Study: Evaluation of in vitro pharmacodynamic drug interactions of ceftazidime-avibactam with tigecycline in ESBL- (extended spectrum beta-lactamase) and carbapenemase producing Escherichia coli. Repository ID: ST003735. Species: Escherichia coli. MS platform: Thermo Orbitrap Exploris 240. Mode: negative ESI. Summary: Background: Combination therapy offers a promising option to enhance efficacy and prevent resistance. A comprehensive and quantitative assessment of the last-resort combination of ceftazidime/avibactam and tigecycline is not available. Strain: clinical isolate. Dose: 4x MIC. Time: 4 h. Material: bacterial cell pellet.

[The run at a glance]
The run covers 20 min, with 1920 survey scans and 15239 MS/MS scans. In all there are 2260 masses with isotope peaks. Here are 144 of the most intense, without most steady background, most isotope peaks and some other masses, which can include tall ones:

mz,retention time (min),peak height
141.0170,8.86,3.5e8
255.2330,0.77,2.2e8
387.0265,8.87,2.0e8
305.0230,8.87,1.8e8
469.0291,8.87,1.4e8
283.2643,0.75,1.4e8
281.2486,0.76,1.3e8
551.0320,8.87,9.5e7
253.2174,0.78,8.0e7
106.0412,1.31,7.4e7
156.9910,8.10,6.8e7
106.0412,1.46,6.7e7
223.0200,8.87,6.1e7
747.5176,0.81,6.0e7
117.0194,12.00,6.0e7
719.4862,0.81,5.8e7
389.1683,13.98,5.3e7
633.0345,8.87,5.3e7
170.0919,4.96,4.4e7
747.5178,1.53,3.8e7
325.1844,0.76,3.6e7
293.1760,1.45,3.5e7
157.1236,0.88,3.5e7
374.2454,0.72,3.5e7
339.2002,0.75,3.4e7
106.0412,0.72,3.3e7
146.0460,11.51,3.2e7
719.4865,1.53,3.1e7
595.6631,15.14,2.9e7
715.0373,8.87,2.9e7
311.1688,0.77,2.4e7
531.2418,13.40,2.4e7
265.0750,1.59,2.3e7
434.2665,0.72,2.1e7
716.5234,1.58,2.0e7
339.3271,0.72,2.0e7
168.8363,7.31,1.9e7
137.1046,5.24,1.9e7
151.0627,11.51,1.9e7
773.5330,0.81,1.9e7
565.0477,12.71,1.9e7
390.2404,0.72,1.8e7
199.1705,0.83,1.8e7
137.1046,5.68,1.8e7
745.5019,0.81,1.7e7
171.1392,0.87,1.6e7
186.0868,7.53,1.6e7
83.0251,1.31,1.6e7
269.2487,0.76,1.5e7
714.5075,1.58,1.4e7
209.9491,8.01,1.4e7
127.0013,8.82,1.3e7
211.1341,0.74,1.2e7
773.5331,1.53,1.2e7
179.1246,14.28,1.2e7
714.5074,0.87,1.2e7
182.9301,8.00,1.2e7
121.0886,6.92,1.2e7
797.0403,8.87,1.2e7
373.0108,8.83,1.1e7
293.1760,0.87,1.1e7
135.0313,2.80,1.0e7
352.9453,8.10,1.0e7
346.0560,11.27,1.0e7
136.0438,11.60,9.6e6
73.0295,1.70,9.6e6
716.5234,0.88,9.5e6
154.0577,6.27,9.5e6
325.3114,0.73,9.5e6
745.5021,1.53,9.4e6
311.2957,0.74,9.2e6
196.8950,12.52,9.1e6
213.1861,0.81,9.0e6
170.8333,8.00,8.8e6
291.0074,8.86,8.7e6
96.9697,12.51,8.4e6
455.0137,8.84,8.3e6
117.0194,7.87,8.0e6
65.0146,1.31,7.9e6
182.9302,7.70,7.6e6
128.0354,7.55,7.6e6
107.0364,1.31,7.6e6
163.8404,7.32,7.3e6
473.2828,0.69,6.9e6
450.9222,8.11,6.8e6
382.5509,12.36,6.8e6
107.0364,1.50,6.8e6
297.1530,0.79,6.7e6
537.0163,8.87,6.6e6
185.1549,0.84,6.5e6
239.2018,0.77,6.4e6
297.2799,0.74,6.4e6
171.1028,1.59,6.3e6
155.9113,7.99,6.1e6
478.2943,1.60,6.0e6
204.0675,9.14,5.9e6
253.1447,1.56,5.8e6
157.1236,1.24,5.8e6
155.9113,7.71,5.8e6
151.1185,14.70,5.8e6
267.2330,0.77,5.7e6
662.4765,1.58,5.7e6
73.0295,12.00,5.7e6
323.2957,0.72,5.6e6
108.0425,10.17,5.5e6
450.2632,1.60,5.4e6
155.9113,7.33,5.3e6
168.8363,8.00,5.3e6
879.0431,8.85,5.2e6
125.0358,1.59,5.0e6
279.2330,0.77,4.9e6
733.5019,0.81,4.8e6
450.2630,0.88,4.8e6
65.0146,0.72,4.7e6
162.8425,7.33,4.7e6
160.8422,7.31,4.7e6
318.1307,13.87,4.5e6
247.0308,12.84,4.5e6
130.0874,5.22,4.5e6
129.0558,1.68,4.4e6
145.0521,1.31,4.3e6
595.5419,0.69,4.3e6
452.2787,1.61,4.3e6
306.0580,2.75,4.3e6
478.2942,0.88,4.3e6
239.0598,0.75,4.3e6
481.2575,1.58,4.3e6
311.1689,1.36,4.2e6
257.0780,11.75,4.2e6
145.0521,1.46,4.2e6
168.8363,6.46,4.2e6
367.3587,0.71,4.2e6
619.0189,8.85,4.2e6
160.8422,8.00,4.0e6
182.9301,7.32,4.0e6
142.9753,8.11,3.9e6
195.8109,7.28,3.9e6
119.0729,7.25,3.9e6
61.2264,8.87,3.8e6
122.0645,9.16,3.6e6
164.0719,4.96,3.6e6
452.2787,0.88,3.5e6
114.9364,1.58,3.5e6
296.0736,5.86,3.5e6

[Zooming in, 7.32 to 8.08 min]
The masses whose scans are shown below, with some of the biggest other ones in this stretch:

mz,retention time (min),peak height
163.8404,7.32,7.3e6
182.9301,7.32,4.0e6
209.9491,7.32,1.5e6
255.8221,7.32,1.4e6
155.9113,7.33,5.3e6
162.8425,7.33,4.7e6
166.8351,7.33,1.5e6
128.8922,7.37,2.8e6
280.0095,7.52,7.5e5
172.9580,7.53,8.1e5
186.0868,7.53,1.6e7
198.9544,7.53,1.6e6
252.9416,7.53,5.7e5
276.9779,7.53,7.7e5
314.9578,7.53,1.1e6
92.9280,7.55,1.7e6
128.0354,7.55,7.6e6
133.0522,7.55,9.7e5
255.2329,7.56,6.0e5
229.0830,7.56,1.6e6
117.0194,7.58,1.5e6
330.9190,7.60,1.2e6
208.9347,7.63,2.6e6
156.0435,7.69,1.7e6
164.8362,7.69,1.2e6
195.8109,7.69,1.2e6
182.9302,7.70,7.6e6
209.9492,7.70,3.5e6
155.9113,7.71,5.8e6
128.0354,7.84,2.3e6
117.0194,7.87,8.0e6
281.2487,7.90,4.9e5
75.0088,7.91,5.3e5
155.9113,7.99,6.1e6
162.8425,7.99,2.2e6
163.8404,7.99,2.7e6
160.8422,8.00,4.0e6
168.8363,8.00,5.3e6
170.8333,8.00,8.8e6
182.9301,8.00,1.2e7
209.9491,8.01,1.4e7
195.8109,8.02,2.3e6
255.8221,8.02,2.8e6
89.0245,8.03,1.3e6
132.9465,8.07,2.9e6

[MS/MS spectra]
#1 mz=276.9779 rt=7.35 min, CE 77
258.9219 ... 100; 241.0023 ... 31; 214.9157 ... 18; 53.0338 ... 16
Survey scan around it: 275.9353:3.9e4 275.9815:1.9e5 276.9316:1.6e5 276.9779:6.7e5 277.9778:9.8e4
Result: Likely inorganic or metal-containing ion. This scan alone may not settle the call. (p = 0.78)

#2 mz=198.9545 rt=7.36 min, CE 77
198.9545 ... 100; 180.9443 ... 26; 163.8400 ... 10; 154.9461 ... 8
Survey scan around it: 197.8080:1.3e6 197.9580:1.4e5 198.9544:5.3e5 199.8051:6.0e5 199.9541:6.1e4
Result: Likely inorganic or metal-containing ion. (p = 0.80)

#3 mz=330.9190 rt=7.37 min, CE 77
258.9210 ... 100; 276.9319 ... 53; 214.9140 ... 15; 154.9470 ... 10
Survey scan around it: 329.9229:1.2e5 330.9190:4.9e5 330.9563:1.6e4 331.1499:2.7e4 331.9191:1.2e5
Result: Likely inorganic or metal-containing ion. (p = 0.80)

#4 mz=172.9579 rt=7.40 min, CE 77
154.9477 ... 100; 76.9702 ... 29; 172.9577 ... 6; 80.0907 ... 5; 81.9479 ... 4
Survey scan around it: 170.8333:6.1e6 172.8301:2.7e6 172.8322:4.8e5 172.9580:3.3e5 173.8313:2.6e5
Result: Likely inorganic or metal-containing ion. This scan alone may not settle the call. (p = 0.78) The spectrum may be mixed.

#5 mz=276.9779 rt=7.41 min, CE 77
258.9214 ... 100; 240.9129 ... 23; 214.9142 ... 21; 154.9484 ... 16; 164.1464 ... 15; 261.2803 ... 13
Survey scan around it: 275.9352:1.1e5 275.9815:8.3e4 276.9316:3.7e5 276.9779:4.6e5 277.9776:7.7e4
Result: Likely inorganic or metal-containing ion. (p = 0.80)

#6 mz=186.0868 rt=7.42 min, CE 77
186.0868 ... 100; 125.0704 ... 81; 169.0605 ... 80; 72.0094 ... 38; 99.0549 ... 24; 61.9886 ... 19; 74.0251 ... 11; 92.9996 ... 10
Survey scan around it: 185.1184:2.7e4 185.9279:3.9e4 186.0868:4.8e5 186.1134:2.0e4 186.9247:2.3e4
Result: Mass differences fit NH3 to 169.0605.

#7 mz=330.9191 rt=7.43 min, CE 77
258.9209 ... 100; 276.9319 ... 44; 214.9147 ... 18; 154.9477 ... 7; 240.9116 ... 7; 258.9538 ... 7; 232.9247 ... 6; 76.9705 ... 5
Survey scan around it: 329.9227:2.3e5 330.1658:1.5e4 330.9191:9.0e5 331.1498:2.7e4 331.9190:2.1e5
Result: Likely inorganic or metal-containing ion. (p = 0.80)

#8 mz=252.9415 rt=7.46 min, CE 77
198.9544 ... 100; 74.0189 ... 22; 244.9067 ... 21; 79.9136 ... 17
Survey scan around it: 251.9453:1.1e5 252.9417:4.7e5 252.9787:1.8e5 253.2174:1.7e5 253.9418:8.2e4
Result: Likely inorganic or metal-containing ion. (p = 0.65)

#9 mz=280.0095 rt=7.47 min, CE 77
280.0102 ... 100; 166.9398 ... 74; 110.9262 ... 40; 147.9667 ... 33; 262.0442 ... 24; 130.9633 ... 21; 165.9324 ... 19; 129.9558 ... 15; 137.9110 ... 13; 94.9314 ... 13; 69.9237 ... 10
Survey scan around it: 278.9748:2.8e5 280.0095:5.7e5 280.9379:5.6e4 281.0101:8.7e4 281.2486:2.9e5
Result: Likely inorganic or metal-containing ion. (p = 0.80)

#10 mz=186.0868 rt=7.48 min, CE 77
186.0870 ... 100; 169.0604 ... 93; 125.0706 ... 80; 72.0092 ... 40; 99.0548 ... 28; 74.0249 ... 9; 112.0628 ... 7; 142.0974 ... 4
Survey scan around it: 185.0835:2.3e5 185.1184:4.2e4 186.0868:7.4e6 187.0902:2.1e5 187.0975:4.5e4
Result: Mass differences fit NH3 to 169.0604.

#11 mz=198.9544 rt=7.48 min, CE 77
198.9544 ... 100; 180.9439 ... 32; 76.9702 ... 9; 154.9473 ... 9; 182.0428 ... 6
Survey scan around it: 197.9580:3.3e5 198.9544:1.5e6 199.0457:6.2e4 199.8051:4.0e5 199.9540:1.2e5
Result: Likely inorganic or metal-containing ion. (p = 0.80)

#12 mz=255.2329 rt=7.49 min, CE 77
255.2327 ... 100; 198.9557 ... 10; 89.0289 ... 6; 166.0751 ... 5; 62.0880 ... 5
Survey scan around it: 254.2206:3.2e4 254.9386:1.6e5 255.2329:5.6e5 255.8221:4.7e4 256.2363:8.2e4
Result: Ion formula C16H31O2-; adduct and structure open.

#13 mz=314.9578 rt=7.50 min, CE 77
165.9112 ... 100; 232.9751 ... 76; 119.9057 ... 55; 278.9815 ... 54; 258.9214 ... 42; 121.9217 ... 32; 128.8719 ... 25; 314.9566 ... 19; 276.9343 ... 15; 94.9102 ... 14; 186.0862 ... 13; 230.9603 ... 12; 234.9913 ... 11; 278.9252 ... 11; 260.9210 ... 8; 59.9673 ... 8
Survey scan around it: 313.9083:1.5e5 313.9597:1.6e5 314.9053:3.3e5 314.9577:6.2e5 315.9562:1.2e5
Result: Likely inorganic or metal-containing ion. (p = 0.80)

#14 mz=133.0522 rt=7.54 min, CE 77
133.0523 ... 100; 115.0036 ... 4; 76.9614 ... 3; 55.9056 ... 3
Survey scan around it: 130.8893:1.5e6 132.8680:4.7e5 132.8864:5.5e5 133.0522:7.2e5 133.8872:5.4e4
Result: Tentative composition C6H5N4-. The spectrum may be mixed.

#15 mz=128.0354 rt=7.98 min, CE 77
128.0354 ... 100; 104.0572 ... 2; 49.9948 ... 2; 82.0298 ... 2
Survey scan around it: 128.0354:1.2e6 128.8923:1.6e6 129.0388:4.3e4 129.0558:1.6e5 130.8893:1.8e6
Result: Ion formula C5H6NO3-; adduct and structure open.

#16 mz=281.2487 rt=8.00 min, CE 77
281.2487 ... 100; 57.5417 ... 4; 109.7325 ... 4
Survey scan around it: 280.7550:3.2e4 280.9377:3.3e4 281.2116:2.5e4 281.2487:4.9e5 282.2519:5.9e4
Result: Tentative composition C18H33O2-. This scan alone may not settle the call.

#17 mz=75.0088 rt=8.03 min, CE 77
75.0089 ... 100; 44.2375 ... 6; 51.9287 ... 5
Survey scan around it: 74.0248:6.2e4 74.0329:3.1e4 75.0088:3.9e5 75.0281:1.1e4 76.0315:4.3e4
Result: Ion formula C2H3O3-; adduct and structure open. This scan alone may not settle the call.

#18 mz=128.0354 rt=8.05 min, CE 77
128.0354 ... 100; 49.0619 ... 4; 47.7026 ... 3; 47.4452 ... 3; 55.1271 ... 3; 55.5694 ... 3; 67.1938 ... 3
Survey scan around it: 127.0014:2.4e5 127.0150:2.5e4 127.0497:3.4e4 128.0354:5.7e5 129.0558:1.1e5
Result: Ion formula C5H6NO3-; adduct and structure open. This scan alone may not settle the call.

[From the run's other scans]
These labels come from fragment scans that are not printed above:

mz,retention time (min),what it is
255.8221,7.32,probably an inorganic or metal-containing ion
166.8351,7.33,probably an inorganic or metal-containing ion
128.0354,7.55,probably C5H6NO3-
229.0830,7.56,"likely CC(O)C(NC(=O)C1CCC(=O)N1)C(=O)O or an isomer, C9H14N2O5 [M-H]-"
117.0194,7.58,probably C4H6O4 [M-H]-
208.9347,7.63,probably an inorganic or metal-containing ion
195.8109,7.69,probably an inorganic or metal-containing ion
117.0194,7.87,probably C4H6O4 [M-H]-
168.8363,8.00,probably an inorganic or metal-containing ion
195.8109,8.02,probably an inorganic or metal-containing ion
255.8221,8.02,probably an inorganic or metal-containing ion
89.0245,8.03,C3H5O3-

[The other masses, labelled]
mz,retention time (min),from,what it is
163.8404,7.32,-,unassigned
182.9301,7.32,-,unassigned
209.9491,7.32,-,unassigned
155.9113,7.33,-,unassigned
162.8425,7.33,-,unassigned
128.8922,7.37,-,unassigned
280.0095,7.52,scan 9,probably an inorganic or metal-containing ion
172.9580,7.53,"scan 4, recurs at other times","probably an inorganic or metal-containing ion (perhaps background, or a peak's tail)"
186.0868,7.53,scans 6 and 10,unassigned
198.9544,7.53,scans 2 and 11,probably an inorganic or metal-containing ion
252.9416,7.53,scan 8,probably an inorganic or metal-containing ion
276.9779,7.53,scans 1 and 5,probably an inorganic or metal-containing ion
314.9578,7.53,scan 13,probably an inorganic or metal-containing ion
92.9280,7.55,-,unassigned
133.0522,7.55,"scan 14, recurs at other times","tentatively C6H5N4- (the spectrum may be mixed) (perhaps background, or a peak's tail)"
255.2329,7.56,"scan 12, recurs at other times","probably C16H31O2- (perhaps background, or a peak's tail)"
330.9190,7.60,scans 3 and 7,probably an inorganic or metal-containing ion
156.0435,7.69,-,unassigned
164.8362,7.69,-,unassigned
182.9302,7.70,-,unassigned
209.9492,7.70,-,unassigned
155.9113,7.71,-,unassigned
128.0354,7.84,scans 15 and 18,probably C5H6NO3-
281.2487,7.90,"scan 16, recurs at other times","tentatively C18H33O2- (perhaps background, or a peak's tail)"
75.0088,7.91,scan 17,probably C2H3O3-
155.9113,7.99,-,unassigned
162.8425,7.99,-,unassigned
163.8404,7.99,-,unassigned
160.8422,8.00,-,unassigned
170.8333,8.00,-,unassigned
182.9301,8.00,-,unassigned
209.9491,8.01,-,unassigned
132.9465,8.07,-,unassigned